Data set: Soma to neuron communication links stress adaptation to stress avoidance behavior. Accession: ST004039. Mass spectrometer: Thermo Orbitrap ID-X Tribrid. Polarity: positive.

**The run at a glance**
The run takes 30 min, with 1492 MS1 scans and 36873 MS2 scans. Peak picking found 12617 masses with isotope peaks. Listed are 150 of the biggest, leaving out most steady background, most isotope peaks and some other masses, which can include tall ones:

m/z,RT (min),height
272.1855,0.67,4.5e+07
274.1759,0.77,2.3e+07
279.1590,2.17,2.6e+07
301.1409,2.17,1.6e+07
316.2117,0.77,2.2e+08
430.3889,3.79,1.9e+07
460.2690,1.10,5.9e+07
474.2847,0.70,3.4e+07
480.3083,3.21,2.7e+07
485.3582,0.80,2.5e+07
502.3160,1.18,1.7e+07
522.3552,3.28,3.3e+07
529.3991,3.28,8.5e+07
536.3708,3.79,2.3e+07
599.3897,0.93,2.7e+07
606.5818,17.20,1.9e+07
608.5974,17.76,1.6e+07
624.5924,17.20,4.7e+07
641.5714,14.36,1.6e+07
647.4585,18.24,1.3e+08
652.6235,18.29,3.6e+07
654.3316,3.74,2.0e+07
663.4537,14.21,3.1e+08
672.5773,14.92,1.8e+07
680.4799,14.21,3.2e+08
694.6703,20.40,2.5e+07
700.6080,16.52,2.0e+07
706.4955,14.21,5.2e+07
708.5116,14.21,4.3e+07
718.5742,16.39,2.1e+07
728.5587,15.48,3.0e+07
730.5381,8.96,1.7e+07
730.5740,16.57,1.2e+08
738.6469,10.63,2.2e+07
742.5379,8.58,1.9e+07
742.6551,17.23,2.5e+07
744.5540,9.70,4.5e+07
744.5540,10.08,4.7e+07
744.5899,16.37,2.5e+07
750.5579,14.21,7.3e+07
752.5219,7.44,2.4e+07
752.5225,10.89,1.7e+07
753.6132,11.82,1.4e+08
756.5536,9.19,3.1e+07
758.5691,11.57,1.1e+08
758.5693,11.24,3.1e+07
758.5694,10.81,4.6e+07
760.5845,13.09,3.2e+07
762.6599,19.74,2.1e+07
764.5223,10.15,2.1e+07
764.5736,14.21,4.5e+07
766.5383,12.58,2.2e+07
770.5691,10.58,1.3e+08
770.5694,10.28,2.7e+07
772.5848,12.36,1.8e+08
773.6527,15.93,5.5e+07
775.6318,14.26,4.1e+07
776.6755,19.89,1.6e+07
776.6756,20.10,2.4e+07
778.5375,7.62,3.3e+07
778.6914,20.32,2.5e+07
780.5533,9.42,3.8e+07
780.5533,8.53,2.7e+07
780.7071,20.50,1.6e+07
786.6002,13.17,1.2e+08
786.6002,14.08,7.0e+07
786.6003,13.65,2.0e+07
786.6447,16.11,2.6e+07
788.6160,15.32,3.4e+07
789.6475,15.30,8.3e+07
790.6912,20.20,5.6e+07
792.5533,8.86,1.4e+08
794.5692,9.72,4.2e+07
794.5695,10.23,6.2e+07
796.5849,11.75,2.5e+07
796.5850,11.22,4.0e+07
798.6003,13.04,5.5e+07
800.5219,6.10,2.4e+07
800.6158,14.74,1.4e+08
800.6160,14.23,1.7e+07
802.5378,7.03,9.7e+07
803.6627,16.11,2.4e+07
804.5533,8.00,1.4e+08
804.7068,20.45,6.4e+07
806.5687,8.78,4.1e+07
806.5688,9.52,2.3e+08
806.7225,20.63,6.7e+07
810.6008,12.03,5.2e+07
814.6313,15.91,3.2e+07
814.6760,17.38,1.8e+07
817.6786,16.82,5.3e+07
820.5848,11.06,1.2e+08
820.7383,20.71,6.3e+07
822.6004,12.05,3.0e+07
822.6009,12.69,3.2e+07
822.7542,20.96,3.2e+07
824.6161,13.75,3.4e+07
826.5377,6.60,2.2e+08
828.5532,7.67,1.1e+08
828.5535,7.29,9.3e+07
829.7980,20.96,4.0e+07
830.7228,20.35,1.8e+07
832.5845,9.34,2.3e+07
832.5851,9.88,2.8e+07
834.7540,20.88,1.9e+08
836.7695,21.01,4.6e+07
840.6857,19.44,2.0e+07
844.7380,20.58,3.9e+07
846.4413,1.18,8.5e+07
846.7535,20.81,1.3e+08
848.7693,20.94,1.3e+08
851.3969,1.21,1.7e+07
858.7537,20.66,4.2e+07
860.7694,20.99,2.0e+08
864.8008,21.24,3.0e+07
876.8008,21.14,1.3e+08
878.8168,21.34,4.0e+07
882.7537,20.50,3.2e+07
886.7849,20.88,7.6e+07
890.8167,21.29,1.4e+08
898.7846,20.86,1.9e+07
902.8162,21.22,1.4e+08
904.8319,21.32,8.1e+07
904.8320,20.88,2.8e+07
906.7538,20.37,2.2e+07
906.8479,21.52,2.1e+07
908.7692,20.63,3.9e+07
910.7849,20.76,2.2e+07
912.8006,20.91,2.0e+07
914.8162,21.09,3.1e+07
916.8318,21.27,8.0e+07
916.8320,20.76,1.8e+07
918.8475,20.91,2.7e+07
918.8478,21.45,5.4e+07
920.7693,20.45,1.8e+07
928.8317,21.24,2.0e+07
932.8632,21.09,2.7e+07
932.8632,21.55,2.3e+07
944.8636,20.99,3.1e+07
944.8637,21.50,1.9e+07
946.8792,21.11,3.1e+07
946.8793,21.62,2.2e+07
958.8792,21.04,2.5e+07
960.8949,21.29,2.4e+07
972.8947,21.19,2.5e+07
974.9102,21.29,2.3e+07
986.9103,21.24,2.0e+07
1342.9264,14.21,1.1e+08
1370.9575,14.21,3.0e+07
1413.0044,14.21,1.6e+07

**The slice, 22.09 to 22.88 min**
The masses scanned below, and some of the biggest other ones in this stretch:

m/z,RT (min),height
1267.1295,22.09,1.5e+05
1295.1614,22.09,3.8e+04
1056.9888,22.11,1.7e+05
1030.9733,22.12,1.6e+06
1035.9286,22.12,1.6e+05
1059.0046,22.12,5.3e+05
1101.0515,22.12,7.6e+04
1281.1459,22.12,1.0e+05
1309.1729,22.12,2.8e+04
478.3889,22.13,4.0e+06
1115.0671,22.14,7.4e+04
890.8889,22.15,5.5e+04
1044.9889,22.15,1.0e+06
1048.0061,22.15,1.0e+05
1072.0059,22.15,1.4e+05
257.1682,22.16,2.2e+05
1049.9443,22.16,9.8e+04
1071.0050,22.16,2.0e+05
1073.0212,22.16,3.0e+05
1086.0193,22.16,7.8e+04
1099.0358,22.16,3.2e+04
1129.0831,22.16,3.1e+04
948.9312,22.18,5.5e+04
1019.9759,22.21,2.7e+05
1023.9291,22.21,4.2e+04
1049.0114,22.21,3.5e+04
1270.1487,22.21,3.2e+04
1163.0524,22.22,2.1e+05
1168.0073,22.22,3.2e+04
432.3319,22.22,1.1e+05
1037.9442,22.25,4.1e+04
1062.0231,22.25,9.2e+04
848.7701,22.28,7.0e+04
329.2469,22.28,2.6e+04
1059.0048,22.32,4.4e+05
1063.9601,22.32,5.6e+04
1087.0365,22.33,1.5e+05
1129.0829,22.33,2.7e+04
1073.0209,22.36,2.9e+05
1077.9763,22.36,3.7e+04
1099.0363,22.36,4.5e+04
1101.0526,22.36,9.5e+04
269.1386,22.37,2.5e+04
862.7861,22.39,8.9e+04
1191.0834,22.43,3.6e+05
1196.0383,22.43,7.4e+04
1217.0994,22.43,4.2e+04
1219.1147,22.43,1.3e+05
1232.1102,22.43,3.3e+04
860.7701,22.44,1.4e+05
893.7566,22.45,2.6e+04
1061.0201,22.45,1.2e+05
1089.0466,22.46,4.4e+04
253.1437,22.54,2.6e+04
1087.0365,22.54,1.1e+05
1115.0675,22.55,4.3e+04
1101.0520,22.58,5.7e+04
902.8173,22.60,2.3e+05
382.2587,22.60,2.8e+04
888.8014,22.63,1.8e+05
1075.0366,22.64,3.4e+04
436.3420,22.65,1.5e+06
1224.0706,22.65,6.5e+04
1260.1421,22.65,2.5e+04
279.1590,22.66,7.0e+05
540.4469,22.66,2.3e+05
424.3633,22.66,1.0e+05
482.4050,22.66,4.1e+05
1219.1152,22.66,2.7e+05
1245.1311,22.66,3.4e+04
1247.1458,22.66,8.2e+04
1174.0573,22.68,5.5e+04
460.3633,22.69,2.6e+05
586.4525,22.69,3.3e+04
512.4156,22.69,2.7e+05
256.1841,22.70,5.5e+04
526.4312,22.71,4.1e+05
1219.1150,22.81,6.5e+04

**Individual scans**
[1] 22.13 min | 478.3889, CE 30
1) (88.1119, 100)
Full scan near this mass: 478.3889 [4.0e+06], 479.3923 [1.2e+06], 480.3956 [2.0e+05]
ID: Ion formula C29H52NO4+; adduct and structure open. Likely class: Steroids and steroid derivatives. A better scan would help confirm this.
Assigned peaks: m/z 88.1119 C5H14N+

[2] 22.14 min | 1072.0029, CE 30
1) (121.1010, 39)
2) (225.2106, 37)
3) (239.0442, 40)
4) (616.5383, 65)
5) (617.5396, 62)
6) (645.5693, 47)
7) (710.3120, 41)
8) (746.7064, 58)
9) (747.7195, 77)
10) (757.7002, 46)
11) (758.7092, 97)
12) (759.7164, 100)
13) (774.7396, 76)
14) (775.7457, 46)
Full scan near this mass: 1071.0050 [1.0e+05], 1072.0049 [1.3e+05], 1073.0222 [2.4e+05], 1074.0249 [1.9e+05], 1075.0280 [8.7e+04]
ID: Ion formula probably C68H131N2O6+. This ion alone may not settle the call.
Assigned peaks: m/z 121.1010 C9H13+; m/z 645.5693 C41H75NO4+•; m/z 747.7195 C49H95O4+; m/z 757.7002 C45H93N2O6+; m/z 759.7164 C45H95N2O6+

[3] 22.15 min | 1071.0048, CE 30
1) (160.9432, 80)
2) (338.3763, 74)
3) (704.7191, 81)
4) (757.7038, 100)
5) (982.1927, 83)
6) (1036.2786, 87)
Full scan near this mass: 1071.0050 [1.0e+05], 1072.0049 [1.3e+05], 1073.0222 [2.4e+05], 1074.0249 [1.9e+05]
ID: Ion formula probably C69H132NO6+.

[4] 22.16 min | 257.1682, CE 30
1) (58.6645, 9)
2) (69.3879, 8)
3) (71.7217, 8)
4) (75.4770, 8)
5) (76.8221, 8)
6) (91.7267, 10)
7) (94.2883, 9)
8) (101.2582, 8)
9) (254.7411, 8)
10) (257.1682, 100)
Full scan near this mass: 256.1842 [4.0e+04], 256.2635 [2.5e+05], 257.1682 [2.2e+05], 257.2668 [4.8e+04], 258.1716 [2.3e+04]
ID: Ion formula probably C13H25N2OS+. A better scan would help confirm this.

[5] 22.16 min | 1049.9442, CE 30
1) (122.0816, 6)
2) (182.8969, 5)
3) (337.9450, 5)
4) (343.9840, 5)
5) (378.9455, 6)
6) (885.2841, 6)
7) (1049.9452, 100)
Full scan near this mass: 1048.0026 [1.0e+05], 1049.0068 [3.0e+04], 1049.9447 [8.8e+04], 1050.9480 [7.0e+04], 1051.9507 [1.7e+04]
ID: Ion formula C67H126NaO6+; adduct and structure open. This ion alone may not settle the call.

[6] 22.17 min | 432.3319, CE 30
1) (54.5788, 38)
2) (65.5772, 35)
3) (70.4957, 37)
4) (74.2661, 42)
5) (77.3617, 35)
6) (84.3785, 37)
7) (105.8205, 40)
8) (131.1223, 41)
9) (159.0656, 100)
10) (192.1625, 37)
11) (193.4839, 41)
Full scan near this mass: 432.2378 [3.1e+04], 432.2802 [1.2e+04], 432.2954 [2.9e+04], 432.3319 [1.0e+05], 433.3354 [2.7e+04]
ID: Ion formula C23H46NO6+; adduct and structure open. A better scan would help confirm this. Much of the strong signal is not assigned to this ion.

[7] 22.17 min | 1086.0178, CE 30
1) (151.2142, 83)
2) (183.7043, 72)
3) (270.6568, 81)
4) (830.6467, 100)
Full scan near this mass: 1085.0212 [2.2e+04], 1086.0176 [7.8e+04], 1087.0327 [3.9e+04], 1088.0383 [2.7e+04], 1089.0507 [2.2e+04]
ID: Ion formula probably C69H133N2O6+. This ion alone may not settle the call. Much of the strong signal is not assigned to this ion.

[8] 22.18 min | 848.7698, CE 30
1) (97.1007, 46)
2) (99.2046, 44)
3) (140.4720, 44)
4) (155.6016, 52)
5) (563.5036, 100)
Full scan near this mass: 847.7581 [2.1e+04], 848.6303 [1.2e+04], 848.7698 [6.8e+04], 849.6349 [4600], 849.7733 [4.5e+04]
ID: Ion formula probably C53H102NO6+.
Assigned peaks: m/z 97.1007 C7H13+; m/z 563.5036 C36H67O4+

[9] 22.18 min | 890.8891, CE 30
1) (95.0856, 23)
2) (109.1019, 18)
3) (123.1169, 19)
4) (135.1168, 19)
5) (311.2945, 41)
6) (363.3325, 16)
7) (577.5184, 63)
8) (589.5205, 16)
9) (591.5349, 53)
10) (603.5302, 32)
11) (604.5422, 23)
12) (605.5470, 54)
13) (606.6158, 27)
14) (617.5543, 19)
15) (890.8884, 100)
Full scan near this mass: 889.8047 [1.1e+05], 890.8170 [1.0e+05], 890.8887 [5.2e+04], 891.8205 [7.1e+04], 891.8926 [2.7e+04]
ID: Ion formula C58H116NO4+; adduct and structure open. A better scan would help confirm this. Much of the strong signal is not assigned to this ion. The spectrum may be mixed.

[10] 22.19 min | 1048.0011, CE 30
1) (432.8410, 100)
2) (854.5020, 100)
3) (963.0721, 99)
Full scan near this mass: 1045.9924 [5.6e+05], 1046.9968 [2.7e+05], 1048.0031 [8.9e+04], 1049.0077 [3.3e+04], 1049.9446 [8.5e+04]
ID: Ion formula probably C66H131N2O6+. This ion alone may not settle the call. Much of the strong signal is not assigned to this ion.

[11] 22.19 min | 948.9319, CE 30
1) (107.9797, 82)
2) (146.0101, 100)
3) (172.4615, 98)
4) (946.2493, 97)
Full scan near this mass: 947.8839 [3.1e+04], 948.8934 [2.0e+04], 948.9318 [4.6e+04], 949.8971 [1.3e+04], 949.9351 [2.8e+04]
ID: Ion formula probably C61H122NO5+. A better scan would help confirm this. Much of the strong signal is not assigned to this ion.

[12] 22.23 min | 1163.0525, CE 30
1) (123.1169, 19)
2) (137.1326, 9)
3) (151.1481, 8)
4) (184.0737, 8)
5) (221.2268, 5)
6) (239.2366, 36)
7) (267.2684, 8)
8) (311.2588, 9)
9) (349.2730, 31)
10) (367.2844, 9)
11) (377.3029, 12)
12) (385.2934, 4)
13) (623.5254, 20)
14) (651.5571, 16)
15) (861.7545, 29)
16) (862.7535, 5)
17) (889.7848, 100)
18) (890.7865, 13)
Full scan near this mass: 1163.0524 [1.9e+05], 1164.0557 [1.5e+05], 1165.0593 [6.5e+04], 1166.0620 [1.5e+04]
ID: Fragments with one fitting formula: 151.1481 C11H19+, 137.1326 C10H17+, 123.1169 C9H15+.

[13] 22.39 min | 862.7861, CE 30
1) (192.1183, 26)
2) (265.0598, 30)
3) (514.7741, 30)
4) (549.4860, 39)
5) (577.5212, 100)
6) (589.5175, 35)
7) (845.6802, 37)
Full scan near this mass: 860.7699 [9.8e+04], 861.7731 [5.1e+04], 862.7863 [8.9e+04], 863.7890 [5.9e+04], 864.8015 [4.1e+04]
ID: Ion formula probably C54H104NO6+.

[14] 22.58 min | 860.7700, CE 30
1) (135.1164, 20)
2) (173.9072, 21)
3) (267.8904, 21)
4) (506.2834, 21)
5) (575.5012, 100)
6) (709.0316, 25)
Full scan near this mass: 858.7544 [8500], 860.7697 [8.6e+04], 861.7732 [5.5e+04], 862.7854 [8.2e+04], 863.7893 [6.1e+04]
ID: triacylglycerol; TG 51:3; C54H98O6; [M+NH4]+.
Assigned peaks: m/z 135.1164 C10H15+; m/z 575.5012 C37H67O4+

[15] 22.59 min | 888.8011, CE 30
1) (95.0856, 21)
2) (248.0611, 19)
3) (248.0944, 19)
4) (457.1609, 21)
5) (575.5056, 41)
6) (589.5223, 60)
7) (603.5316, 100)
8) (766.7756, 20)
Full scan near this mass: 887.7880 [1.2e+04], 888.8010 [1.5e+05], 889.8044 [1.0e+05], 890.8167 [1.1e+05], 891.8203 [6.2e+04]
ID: Level 3: TG 53:3 | C56H102O6 | [M+NH4]+.
Assigned peaks: m/z 95.0856 C7H11+

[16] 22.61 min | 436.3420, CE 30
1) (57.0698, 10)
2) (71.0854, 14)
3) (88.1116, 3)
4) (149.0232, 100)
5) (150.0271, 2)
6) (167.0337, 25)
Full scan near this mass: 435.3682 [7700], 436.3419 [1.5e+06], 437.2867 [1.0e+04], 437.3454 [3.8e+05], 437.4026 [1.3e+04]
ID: Ion C26H46NO4+, likely [M+NH4]+ of C26H42O4; structure open. Likely class: Benzene and substituted derivatives.
Assigned peaks: m/z 57.0698 C4H9+; m/z 71.0854 C5H11+; m/z 149.0232 C8H5O3+; m/z 167.0337 C8H7O4+

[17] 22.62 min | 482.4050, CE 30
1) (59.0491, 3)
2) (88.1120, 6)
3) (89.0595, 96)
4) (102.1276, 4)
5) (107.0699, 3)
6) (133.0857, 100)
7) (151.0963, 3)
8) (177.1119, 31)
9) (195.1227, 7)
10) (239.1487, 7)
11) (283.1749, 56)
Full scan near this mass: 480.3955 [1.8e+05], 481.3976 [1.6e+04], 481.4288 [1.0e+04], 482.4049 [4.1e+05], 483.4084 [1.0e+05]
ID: Ion C25H56NO7+, likely [M+NH4]+ of C25H52O7; structure open. Likely class: Organooxygen compounds.
Structure candidates for C25H52O7 [M+NH4]+, most likely first: 0.28 CCCCCCCCCCCCCOCCOCCOCCOCCOCCOCCO; 0.06 CCCCCCCCCCCC(C)OCCOCCOCCOCCOCCOCCO (in silico); 0.66 other
Assigned peaks: m/z 195.1227 C8H19O5+; m/z 239.1487 C10H23O6+; m/z 283.1749 C12H27O7+

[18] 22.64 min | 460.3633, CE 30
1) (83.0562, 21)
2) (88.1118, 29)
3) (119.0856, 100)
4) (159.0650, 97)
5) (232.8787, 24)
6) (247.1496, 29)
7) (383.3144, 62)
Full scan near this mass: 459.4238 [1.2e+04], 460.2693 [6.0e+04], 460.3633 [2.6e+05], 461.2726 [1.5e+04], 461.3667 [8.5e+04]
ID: Ion formula C25H50NO6+; adduct and structure open.
Assigned peaks: m/z 119.0856 C9H11+; m/z 159.0650 C7H11O4+; m/z 383.3144 C23H43O4+

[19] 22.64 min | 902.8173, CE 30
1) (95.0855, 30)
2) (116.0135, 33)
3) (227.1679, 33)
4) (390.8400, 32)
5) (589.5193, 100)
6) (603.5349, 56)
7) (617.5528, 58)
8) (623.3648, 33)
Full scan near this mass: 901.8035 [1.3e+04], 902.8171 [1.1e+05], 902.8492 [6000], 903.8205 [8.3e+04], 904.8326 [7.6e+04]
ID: Level 3: TG 54:3 | C57H104O6 | [M+NH4]+.
Assigned peaks: m/z 95.0855 C7H11+; m/z 589.5193 C38H69O4+; m/z 603.5349 C39H71O4+

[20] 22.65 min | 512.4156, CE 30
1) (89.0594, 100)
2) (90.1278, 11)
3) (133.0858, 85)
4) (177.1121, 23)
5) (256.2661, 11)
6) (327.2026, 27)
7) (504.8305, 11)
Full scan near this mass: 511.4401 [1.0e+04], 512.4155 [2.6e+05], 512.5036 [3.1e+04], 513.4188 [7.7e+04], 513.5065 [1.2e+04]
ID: Ion C26H58NO8+, likely [M+NH4]+ of C26H54O8; structure open. Likely class: Organooxygen compounds.
Assigned peaks: m/z 89.0594 C4H9O2+; m/z 133.0858 C6H13O3+; m/z 177.1121 C8H17O4+

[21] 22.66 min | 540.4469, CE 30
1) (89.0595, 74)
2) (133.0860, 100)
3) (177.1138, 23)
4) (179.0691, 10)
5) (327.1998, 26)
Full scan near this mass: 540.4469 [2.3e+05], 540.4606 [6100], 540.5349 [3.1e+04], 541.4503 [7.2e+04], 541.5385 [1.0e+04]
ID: Ion formula C28H62NO8+; adduct and structure open. Likely class: Organooxygen compounds.
Assigned peaks: m/z 179.0691 C10H11O3+; m/z 327.1998 C14H31O8+

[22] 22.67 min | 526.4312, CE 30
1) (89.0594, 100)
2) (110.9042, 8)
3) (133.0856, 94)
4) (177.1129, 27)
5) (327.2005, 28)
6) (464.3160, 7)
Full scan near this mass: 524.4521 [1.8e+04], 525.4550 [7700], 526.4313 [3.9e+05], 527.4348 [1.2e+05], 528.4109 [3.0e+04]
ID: Ion C27H60NO8+, likely [M+NH4]+ of C27H56O8; structure open. Likely class: Organooxygen compounds.
Structure candidates for C27H56O8 [M+NH4]+, most likely first: 0.19 CCCCCCCCCCCCCOCCOCCOCCOCCOCCOCCOCCO; 0.10 CCCCCCCCCCCC(C)OCCOCCOCCOCCOCCOCCOCCO (in silico); 0.71 other
Assigned peaks: m/z 327.2005 C14H31O8+

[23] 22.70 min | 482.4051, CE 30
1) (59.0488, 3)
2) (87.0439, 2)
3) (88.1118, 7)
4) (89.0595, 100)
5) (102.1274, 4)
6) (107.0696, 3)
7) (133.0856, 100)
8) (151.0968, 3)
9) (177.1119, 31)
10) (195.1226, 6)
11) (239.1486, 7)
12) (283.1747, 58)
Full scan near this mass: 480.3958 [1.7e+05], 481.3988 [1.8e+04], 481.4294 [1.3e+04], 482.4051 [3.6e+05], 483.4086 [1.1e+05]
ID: Ion C25H56NO7+, likely [M+NH4]+ of C25H52O7; structure open. Likely class: Organooxygen compounds.
Structure candidates for C25H52O7 [M+NH4]+, most likely first: 0.28 CCCCCCCCCCCCCOCCOCCOCCOCCOCCOCCO; 0.06 CCCCCCCCCCCC(C)OCCOCCOCCOCCOCCOCCO (in silico); 0.66 other
Assigned peaks: m/z 195.1226 C8H19O5+; m/z 239.1486 C10H23O6+; m/z 283.1747 C12H27O7+

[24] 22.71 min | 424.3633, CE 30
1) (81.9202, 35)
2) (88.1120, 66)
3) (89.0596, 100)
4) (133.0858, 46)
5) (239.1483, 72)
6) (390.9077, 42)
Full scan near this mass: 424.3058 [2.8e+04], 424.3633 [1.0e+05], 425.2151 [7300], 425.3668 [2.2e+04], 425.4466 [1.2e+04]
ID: Ion formula C22H50NO6+; adduct and structure open. Likely class: Organooxygen compounds.
Assigned peaks: m/z 239.1483 C10H23O6+

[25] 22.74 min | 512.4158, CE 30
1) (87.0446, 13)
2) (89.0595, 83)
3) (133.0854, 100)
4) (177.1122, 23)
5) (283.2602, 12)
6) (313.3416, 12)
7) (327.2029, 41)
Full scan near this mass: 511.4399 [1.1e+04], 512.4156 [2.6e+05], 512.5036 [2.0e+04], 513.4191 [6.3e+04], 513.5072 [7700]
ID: Ion C26H58NO8+, likely [M+NH4]+ of C26H54O8; structure open. Likely class: Organooxygen compounds.
Assigned peaks: m/z 87.0446 C4H7O2+; m/z 89.0595 C4H9O2+; m/z 133.0854 C6H13O3+; m/z 177.1122 C8H17O4+

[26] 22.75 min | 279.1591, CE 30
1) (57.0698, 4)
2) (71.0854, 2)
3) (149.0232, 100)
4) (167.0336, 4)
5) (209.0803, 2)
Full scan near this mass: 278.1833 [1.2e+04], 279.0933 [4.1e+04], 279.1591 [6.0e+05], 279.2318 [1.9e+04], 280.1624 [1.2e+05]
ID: Ion formula C16H23O4+; adduct and structure open. Likely class: Benzene and substituted derivatives.
Assigned peaks: m/z 149.0232 C8H5O3+

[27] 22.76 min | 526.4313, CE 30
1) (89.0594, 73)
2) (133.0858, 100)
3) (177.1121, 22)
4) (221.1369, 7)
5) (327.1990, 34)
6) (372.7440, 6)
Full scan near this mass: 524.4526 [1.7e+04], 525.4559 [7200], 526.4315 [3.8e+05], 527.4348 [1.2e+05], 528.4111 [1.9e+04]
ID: Ion C27H60NO8+, likely [M+NH4]+ of C27H56O8; structure open. Likely class: Organooxygen compounds.
Structure candidates for C27H56O8 [M+NH4]+, most likely first: 0.19 CCCCCCCCCCCCCOCCOCCOCCOCCOCCOCCOCCO; 0.10 CCCCCCCCCCCC(C)OCCOCCOCCOCCOCCOCCOCCO (in silico); 0.71 other

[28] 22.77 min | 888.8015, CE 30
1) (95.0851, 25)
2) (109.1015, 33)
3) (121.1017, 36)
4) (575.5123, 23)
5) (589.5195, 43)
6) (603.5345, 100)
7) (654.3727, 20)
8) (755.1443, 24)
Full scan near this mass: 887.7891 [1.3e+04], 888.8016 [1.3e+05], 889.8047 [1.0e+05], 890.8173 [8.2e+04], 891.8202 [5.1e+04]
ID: Ion formula C56H106NO6+; adduct and structure open. Likely class: Glycerolipids.
Assigned peaks: m/z 95.0851 C7H11+; m/z 109.1015 C8H13+; m/z 121.1017 C9H13+; m/z 589.5195 C38H69O4+; m/z 603.5345 C39H71O4+

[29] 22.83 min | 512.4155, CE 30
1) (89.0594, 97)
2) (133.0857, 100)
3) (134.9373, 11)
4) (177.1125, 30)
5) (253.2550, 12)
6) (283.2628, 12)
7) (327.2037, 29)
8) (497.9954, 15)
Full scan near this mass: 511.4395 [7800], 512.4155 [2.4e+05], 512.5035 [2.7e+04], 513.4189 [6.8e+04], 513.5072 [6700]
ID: Ion C26H58NO8+, likely [M+NH4]+ of C26H54O8; structure open. Likely class: Organooxygen compounds.
Assigned peaks: m/z 89.0594 C4H9O2+; m/z 133.0857 C6H13O3+; m/z 177.1125 C8H17O4+

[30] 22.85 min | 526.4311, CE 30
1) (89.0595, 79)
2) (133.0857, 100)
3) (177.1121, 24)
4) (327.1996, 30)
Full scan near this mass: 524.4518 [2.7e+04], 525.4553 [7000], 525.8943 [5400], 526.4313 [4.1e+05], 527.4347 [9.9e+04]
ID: Ion C27H60NO8+, likely [M+NH4]+ of C27H56O8; structure open. Likely class: Organooxygen compounds.
Structure candidates for C27H56O8 [M+NH4]+, most likely first: 0.19 CCCCCCCCCCCCCOCCOCCOCCOCCOCCOCCOCCO; 0.10 CCCCCCCCCCCC(C)OCCOCCOCCOCCOCCOCCOCCO (in silico); 0.71 other

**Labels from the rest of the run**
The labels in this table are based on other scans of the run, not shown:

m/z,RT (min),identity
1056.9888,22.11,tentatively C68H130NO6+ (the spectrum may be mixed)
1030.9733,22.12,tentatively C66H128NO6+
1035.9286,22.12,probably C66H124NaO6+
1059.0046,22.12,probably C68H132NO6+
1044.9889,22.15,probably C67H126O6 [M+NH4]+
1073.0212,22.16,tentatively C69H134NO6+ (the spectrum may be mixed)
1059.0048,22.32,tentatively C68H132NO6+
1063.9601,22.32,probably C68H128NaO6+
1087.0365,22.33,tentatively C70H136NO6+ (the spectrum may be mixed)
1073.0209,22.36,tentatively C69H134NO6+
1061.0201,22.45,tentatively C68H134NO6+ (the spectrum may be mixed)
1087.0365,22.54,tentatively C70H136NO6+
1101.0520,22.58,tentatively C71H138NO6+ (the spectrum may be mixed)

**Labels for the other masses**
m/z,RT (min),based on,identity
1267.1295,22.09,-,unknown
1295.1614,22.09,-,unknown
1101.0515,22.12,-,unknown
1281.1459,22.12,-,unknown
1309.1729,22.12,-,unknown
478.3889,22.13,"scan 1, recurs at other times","probably C29H52NO4+ (perhaps background, or a peak's tail)"
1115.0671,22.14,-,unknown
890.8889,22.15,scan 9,probably C58H116NO4+ (the spectrum may be mixed)
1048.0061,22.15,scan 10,tentatively C66H131N2O6+ (the spectrum may be mixed)
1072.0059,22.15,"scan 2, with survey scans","probably an isotope peak of 1071.0050, and not the ion that its scan alone suggests"
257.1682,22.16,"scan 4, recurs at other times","tentatively C13H25N2OS+ (perhaps background, or a peak's tail)"
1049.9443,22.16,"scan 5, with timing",probably [M+Na]+ of the molecule that gives 1044.9889 (C67H126O6)
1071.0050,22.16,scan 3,tentatively C69H132NO6+
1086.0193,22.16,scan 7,tentatively C69H133N2O6+ (the spectrum may be mixed)
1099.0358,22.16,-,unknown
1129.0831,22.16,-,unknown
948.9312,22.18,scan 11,tentatively C61H122NO5+ (the spectrum may be mixed)
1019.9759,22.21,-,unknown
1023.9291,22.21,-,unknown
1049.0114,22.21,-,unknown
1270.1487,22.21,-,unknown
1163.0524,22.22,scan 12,unknown
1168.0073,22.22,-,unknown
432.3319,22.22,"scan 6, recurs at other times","probably C23H46NO6+ (the spectrum may be mixed) (perhaps background, or a peak's tail)"
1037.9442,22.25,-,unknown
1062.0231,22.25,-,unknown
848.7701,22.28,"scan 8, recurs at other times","tentatively C53H102NO6+ (perhaps background, or a peak's tail)"
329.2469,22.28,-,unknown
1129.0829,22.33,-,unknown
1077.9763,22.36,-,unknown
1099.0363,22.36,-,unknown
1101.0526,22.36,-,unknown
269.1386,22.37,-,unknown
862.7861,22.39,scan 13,tentatively C54H104NO6+
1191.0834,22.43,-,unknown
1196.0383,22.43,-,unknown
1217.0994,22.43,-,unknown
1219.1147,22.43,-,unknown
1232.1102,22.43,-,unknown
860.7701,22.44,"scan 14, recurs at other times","TG 51:3, C54H98O6 [M+NH4]+ (perhaps background, or a peak's tail)"
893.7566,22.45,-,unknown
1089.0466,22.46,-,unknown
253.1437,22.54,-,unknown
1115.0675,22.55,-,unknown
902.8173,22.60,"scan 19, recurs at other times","TG 54:3, C57H104O6 [M+NH4]+ (perhaps background, or a peak's tail)"
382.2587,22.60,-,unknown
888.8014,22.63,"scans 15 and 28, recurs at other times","TG 53:3, C56H102O6 [M+NH4]+ (perhaps background, or a peak's tail)"
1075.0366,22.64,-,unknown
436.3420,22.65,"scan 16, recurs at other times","probably C26H42O4 [M+NH4]+ (perhaps background, or a peak's tail)"
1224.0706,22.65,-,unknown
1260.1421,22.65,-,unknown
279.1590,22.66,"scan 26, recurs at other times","C16H23O4+ (perhaps background, or a peak's tail)"
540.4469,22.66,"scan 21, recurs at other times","C28H62NO8+ (perhaps background, or a peak's tail)"
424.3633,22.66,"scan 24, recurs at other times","C22H50NO6+ (perhaps background, or a peak's tail)"
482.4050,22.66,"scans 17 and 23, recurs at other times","probably C25H52O7 [M+NH4]+ (perhaps background, or a peak's tail)"
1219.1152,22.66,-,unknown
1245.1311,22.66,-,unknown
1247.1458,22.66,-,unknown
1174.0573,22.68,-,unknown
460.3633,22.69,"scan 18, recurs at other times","C25H50NO6+ (perhaps background, or a peak's tail)"
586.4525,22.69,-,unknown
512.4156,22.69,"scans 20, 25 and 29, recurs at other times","probably C26H54O8 [M+NH4]+ (perhaps background, or a peak's tail)"
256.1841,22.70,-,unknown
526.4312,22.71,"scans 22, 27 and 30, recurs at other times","probably C27H56O8 [M+NH4]+ (perhaps background, or a peak's tail)"
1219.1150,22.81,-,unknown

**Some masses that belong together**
- At 22.15 min, 2 masses probably come from one molecule, C67H126O6: 1044.9889 [M+NH4]+ and 1049.9443 [M+Na]+.